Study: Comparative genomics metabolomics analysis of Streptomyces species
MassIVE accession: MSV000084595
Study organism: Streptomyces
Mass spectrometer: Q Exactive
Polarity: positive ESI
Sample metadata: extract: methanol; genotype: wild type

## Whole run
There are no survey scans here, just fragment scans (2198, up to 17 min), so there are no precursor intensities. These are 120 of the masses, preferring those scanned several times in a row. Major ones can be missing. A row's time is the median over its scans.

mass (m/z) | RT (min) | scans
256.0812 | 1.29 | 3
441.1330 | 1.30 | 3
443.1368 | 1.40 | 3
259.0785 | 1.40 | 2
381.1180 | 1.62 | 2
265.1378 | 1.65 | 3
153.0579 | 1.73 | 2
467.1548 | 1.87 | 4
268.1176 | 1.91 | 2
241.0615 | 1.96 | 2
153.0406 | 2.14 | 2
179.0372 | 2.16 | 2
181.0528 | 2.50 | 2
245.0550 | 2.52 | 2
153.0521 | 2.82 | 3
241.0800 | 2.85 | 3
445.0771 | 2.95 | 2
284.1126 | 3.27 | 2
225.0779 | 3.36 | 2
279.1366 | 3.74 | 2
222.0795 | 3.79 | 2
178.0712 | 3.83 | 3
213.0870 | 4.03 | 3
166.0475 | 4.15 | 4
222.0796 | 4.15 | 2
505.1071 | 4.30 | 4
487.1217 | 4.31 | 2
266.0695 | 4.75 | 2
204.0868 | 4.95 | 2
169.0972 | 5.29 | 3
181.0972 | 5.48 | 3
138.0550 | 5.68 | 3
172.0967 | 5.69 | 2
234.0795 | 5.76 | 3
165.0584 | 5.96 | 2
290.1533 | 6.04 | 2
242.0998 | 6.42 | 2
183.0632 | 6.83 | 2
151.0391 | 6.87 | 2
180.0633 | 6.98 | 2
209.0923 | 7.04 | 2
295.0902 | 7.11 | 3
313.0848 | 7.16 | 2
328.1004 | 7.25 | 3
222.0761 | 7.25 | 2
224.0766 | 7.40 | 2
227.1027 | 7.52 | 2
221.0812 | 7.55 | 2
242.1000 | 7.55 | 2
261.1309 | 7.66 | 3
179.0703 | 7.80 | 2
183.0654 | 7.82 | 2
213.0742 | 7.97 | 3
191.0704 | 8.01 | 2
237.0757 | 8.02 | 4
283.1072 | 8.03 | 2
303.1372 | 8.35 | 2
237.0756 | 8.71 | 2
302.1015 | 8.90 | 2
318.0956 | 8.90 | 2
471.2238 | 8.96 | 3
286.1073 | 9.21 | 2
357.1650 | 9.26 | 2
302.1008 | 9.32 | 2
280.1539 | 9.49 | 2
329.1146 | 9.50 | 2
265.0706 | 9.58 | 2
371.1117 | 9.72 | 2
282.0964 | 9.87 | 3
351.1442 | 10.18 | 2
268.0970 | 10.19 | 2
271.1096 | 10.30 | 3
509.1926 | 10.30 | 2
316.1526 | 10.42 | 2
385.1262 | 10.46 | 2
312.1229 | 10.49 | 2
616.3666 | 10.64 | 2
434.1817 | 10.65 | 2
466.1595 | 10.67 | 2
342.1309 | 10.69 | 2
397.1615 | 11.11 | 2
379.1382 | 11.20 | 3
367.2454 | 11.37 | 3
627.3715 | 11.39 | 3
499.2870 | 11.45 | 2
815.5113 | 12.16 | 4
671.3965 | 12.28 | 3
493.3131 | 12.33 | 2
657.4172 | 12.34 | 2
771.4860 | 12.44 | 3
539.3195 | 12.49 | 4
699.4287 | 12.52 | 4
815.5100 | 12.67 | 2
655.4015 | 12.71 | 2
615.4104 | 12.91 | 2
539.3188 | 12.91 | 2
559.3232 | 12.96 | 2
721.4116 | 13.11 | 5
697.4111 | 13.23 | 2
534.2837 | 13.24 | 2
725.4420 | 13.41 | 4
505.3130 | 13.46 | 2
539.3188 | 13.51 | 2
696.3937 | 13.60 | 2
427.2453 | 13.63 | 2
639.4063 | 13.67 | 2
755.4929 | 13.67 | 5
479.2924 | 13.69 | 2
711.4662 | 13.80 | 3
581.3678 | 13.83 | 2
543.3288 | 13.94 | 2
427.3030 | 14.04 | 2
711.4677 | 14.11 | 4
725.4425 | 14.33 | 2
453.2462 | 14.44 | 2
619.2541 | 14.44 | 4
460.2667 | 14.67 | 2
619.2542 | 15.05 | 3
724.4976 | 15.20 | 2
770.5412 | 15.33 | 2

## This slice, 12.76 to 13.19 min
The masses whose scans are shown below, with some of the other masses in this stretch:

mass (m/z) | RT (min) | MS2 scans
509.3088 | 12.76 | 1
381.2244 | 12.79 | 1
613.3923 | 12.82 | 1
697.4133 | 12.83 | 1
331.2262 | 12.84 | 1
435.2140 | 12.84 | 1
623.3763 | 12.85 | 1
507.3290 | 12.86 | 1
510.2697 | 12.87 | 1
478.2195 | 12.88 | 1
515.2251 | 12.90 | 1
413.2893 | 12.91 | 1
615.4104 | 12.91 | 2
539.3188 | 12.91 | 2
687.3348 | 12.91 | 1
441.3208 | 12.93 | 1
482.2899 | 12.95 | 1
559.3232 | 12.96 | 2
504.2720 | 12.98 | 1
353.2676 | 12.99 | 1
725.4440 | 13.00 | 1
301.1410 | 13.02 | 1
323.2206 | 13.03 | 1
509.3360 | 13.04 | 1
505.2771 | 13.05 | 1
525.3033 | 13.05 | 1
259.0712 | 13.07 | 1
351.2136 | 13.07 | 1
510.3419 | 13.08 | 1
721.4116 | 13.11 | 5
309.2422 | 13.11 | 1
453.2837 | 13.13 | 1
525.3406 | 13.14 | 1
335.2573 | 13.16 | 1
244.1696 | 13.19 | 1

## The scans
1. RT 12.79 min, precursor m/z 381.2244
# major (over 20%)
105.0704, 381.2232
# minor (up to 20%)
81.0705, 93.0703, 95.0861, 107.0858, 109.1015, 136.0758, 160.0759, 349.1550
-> By mass alone: 136.0758 C8H10NO+, 109.1015 C8H13+, 107.0858 C8H11+, 105.0704 C8H9+, 95.0861 C7H11+, 93.0703 C7H9+, 81.0705 C6H9+. No confident formula. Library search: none.

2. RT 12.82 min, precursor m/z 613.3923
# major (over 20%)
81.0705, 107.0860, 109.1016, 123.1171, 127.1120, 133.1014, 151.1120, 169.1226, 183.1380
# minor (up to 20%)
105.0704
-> By mass alone: 169.1226 C10H17O2+, 151.1120 C10H15O+, 133.1014 C10H13+, 127.1120 C8H15O+, 123.1171 C9H15+, 109.1016 C8H13+, 107.0860 C8H11+, 105.0704 C8H9+, 81.0705 C6H9+. No confident formula. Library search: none.

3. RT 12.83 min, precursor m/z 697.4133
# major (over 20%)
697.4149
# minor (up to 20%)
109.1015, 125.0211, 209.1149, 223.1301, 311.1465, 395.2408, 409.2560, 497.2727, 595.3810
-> By mass alone: 109.1015 C8H13+. No confident formula. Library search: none.

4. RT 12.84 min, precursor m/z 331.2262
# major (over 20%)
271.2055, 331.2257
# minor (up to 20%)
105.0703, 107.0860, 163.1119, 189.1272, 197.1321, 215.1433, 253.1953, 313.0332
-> The ion is best explained as C21H31O3+.
Peak assignments:
- m/z 105.0703 C8H9+
- m/z 107.0860 C8H11+
- m/z 163.1119 C11H15O+
- m/z 189.1272 C13H17O+
- m/z 197.1321 C15H17+
- m/z 215.1433 C15H19O+
- m/z 253.1953 C19H25+ (C2H6O3 lost)
- m/z 271.2055 C19H27O+ (C2H4O2 lost)
- m/z 331.2257 precursor

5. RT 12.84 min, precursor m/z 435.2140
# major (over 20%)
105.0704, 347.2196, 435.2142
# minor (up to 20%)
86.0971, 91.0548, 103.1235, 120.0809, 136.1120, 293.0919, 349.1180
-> By mass alone: 136.1120 C9H14N+, 120.0809 C8H10N+, 105.0704 C8H9+, 103.1235 C5H15N2+, 91.0548 C7H7+, 86.0971 C5H12N+. Tentative formulas, best first: C23H27N6O3+, score 0.12. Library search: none.

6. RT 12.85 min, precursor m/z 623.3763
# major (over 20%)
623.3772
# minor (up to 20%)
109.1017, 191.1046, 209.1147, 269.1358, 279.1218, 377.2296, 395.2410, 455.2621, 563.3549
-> C32H56NaO10+; most likely C32H56O10 as [M+Na]+. No structure assigned.
Peak assignments:
- m/z 109.1017 C8H13+
- m/z 191.1046 C10H16NaO2+
- m/z 209.1147 C10H18NaO3+
- m/z 269.1358 C12H22NaO5+
- m/z 279.1218 C13H20NaO5+
- m/z 377.2296 C20H34NaO5+
- m/z 395.2410 C20H36NaO6+
- m/z 455.2621 C22H40NaO8+
- m/z 623.3772 precursor

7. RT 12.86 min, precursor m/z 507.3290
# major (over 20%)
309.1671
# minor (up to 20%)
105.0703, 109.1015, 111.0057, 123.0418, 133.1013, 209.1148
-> C27H48NaO7+; most likely C27H48O7 as [M+Na]+. No structure assigned. This ion alone may not settle the call.
Peak assignments:
- m/z 109.1015 C8H13+
- m/z 123.0418 C5H8NaO2+
- m/z 209.1148 C10H18NaO3+
- m/z 309.1671 C15H26NaO5+

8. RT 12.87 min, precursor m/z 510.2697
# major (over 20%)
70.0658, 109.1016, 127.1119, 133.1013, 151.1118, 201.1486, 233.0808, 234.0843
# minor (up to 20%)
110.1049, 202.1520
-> By mass alone: 151.1118 C10H15O+, 133.1013 C10H13+, 127.1119 C8H15O+, 109.1016 C8H13+, 70.0658 C4H8N+. No confident formula. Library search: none.

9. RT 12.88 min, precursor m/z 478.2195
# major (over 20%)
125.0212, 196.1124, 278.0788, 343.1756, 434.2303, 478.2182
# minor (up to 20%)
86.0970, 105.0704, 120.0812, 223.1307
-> Mass differences fit CO2 to 434.2303. By mass alone: 120.0812 C8H10N+, 105.0704 C8H9+, 86.0970 C5H12N+. No confident formula. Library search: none.

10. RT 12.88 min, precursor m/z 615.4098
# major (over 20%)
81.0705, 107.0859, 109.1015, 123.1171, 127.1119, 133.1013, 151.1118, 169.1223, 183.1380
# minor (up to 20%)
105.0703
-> Tentative formulas, best first: C33H59O10+, score 0.80. If right, neutral C33H58O10, [M+H]+. Under C33H59O10+: fragments: 183.1380 C11H19O2+, 169.1223 C10H17O2+, 151.1118 C10H15O+, 133.1013 C10H13+, 127.1119 C8H15O+, 123.1171 C9H15+, 109.1015 C8H13+, 107.0859 C8H11+, 105.0703 C8H9+, 81.0705 C6H9+. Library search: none.

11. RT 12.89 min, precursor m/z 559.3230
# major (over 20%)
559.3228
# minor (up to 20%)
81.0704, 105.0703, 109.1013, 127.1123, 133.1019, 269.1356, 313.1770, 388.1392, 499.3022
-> Mass differences fit C2H4O2 to 499.3022. By mass alone: 133.1019 C10H13+, 127.1123 C8H15O+, 109.1013 C8H13+, 105.0703 C8H9+, 81.0704 C6H9+. No confident formula. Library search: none.

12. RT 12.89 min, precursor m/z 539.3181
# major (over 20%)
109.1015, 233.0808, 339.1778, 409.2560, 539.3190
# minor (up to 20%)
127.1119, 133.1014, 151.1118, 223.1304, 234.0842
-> By mass alone: 151.1118 C10H15O+, 133.1014 C10H13+, 127.1119 C8H15O+, 109.1015 C8H13+. No confident formula. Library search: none.

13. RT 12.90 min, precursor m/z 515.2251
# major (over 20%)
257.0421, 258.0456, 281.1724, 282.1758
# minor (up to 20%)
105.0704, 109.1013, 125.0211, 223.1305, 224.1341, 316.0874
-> Best ion formula, uncertain: C26H36NaO9+.
Peak assignments:
- m/z 125.0211 C4H6NaO3+
- m/z 223.1305 C11H20NaO3+
- m/z 257.0421 C12H10NaO5+
- m/z 281.1724 C14H26NaO4+

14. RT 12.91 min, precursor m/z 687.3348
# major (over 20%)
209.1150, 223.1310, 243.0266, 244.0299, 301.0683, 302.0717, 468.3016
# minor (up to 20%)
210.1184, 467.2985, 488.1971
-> Best ion formula, uncertain: C35H52NaO12+.
Peak assignments:
- m/z 209.1150 C10H18NaO3+
- m/z 223.1310 C11H20NaO3+
- m/z 243.0266 C11H8NaO5+
- m/z 301.0683 C14H14NaO6+
- m/z 467.2985 C24H44NaO7+

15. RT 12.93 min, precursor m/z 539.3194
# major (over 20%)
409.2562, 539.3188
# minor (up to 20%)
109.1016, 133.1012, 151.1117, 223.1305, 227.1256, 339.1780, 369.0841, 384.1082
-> By mass alone: 133.1012 C10H13+, 109.1016 C8H13+. No confident formula. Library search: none.

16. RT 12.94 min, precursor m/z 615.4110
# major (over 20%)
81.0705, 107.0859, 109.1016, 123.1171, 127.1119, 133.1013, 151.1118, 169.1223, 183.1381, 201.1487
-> Tentative formulas, best first: C33H59O10+, score 0.76. If right, neutral C33H58O10, [M+H]+. Under C33H59O10+: assigned product ions: 201.1487 C11H21O3+, 183.1381 C11H19O2+, 169.1223 C10H17O2+, 151.1118 C10H15O+, 133.1013 C10H13+, 127.1119 C8H15O+, 123.1171 C9H15+, 109.1016 C8H13+, 107.0859 C8H11+, 81.0705 C6H9+. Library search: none.

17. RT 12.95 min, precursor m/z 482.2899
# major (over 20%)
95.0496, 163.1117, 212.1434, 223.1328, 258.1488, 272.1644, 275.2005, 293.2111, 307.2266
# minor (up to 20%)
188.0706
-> Best ion formula, uncertain: C29H40NO5+.
Peak assignments:
- m/z 95.0496 C6H7O+
- m/z 163.1117 C11H15O+
- m/z 188.0706 C11H10NO2+
- m/z 212.1434 C15H18N+
- m/z 223.1328 C13H19O3+
- m/z 258.1488 C16H20NO2+
- m/z 272.1644 C17H22NO2+
- m/z 275.2005 C18H27O2+
- m/z 293.2111 C18H29O3+
- m/z 307.2266 C19H31O3+

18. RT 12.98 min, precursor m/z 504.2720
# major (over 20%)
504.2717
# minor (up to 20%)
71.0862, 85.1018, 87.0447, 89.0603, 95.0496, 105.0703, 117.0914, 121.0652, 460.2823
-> C29H39NNaO5+; most likely C29H39NO5 as [M+Na]+. No structure assigned. This ion alone may not settle the call.
Peak assignments:
- m/z 71.0862 C5H11+
- m/z 85.1018 C6H13+
- m/z 87.0447 C4H7O2+
- m/z 95.0496 C6H7O+
- m/z 105.0703 C8H9+
- m/z 117.0914 C6H13O2+
- m/z 121.0652 C8H9O+
- m/z 460.2823 C28H39NNaO3+ (CO2 lost)
- m/z 504.2717 precursor

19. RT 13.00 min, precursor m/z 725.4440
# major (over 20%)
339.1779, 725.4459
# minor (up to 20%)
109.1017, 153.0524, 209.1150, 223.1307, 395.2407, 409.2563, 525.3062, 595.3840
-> By mass alone: 109.1017 C8H13+. No confident formula. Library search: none.

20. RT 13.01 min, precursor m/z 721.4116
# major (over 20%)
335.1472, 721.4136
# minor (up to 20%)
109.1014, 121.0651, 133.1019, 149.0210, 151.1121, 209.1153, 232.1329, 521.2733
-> By mass alone: 151.1121 C10H15O+, 133.1019 C10H13+, 121.0651 C8H9O+, 109.1014 C8H13+. No confident formula. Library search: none.

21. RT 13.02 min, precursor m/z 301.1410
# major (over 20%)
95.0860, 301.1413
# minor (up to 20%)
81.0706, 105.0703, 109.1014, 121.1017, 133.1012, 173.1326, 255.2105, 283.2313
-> Best ion formula, uncertain: C16H22NaO4+.
Peak assignments:
- m/z 81.0706 C6H9+
- m/z 95.0860 C7H11+
- m/z 105.0703 C8H9+
- m/z 109.1014 C8H13+
- m/z 121.1017 C9H13+
- m/z 133.1012 C10H13+
- m/z 173.1326 C13H17+
- m/z 301.1413 precursor

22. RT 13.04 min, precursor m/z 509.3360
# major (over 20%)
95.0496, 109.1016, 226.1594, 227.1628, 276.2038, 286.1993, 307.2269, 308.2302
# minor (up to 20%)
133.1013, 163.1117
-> By mass alone: 133.1013 C10H13+, 109.1016 C8H13+, 95.0496 C6H7O+. No confident formula. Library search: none.

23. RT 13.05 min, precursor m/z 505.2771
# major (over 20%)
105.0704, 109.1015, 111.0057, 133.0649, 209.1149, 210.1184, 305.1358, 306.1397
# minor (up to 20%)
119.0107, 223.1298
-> Best ion formula, uncertain: C26H42NaO8+.
Peak assignments:
- m/z 105.0704 C8H9+
- m/z 109.1015 C8H13+
- m/z 111.0057 C3H4NaO3+
- m/z 119.0107 C5H4NaO2+
- m/z 133.0649 C9H9O+
- m/z 209.1149 C10H18NaO3+
- m/z 305.1358 C15H22NaO5+

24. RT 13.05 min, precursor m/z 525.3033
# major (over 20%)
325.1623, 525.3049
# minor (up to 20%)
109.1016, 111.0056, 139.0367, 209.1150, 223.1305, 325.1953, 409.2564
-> Tentative formulas, best first: C26H46NaO9+, score 0.59. If right, neutral C26H46O9, [M+Na]+. Under C26H46NaO9+: assigned ions: 409.2564 C21H38NaO6+, 325.1623 C15H26NaO6+, 209.1150 C10H18NaO3+, 139.0367 C5H8NaO3+. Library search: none.

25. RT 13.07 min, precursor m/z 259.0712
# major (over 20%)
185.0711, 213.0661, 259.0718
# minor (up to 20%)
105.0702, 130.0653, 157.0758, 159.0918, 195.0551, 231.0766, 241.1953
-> Ion formula C13H11N2O4+; adduct and structure open.
Peak assignments:
- m/z 130.0653 C9H8N+
- m/z 157.0758 C10H9N2+
- m/z 159.0918 C10H11N2+ (C3O4 lost)
- m/z 185.0711 C11H9N2O+ (C2H2O3 lost)
- m/z 195.0551 C12H7N2O+ (CH2O2 + H2O lost)
- m/z 213.0661 C12H9N2O2+ (CH2O2 lost)
- m/z 231.0766 C12H11N2O3+ (CO lost)
- m/z 259.0718 precursor

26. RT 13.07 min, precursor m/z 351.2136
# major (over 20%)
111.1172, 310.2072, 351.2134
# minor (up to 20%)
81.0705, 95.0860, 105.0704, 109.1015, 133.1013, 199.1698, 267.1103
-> By mass alone: 133.1013 C10H13+, 111.1172 C8H15+, 109.1015 C8H13+, 105.0704 C8H9+, 95.0860 C7H11+, 81.0705 C6H9+. No confident formula. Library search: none.

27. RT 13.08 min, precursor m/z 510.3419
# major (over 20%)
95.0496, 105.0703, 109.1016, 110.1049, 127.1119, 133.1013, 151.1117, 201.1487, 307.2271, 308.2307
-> Best ion formula, uncertain: C28H48NO7+.
Peak assignments:
- m/z 95.0496 C6H7O+
- m/z 105.0703 C8H9+
- m/z 109.1016 C8H13+
- m/z 127.1119 C8H15O+
- m/z 133.1013 C10H13+
- m/z 151.1117 C10H15O+
- m/z 201.1487 C11H21O3+
- m/z 307.2271 C19H31O3+

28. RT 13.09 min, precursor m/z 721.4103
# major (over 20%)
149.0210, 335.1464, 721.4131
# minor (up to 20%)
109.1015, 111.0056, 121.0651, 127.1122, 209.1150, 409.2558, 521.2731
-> By mass alone: 127.1122 C8H15O+, 121.0651 C8H9O+, 109.1015 C8H13+. No confident formula. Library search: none.

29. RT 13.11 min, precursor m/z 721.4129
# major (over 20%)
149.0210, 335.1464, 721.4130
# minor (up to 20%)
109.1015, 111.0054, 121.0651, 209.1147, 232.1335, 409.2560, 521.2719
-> By mass alone: 121.0651 C8H9O+, 109.1015 C8H13+. Tentative formulas, best first: C37H62NaO12+, score 0.26. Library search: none.

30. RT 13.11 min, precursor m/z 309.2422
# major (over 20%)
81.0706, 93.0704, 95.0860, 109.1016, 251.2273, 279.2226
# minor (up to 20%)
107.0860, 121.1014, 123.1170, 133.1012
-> C19H33O3+; most likely C19H32O3 as [M+H]+. No structure assigned.
Peak assignments:
- m/z 81.0706 C6H9+
- m/z 93.0704 C7H9+
- m/z 95.0860 C7H11+
- m/z 107.0860 C8H11+
- m/z 109.1016 C8H13+
- m/z 121.1014 C9H13+
- m/z 123.1170 C9H15+
- m/z 133.1012 C10H13+

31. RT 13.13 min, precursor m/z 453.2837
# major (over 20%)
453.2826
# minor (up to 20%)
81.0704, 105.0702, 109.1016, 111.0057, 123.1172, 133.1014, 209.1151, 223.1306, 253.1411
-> C23H42NaO7+; most likely C23H42O7 as [M+Na]+. No structure assigned.
Peak assignments:
- m/z 81.0704 C6H9+
- m/z 105.0702 C8H9+
- m/z 109.1016 C8H13+
- m/z 111.0057 C3H4NaO3+
- m/z 123.1172 C9H15+
- m/z 133.1014 C10H13+
- m/z 209.1151 C10H18NaO3+
- m/z 223.1306 C11H20NaO3+
- m/z 253.1411 C12H22NaO4+
- m/z 453.2826 precursor

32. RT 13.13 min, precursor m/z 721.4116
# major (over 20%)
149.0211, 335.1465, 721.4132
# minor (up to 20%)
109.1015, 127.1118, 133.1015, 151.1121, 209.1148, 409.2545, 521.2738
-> By mass alone: 151.1121 C10H15O+, 133.1015 C10H13+, 127.1118 C8H15O+, 109.1015 C8H13+. No confident formula. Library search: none.

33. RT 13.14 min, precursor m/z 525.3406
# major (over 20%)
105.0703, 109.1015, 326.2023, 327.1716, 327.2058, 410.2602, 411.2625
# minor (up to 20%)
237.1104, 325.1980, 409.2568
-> By mass alone: 109.1015 C8H13+, 105.0703 C8H9+. No confident formula. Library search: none.

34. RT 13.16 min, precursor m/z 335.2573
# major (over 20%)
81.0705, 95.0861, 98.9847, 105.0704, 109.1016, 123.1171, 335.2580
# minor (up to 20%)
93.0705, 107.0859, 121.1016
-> Tentatively the lipid MG 18:3 (C21H36O4, [M+H-H2O]+).
Peak assignments:
- m/z 81.0705 C6H9+
- m/z 93.0705 C7H9+
- m/z 95.0861 C7H11+
- m/z 105.0704 C8H9+
- m/z 107.0859 C8H11+
- m/z 109.1016 C8H13+
- m/z 121.1016 C9H13+
- m/z 123.1171 C9H15+
- m/z 335.2580 precursor

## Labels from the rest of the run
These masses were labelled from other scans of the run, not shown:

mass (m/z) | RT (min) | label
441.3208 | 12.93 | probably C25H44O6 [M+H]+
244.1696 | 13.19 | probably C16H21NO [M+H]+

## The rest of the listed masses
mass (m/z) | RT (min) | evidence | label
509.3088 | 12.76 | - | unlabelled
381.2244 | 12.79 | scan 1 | unlabelled
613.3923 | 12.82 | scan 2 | unlabelled
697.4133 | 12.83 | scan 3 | unlabelled
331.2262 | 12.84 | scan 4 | C21H31O3+
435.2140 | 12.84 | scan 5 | unlabelled
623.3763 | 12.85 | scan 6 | probably C32H56O10 [M+Na]+
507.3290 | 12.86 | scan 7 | probably C27H48O7 [M+Na]+
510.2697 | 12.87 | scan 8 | unlabelled
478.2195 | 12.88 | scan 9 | unlabelled
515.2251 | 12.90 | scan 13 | tentatively C26H36NaO9+
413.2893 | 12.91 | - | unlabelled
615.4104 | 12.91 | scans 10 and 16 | unlabelled
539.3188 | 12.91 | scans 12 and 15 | unlabelled
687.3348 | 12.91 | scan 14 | tentatively C35H52NaO12+
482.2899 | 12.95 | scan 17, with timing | probably [M+H]+ of the molecule that gives 504.2720 (C29H39NO5)
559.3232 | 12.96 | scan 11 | unlabelled
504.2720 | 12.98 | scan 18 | probably C29H39NO5 [M+Na]+
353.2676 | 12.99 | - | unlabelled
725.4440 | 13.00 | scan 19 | unlabelled
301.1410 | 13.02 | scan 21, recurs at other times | tentatively C16H22NaO4+ (perhaps background, or a peak's tail)
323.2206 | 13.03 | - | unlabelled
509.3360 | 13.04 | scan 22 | unlabelled
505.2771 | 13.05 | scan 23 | tentatively C26H42NaO8+
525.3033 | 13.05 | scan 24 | unlabelled
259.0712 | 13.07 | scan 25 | C13H11N2O4+
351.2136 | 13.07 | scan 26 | unlabelled
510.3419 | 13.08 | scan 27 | tentatively C28H48NO7+
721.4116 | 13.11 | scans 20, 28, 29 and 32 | unlabelled
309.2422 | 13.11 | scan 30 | probably C19H32O3 [M+H]+
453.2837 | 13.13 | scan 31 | probably C23H42O7 [M+Na]+
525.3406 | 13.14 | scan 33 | unlabelled
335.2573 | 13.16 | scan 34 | tentatively MG 18:3, C21H36O4 [M+H-H2O]+

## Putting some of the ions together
- At 12.98 min, 2 masses probably come from one molecule, C29H39NO5: 504.2720 [M+Na]+ and 482.2899 [M+H]+.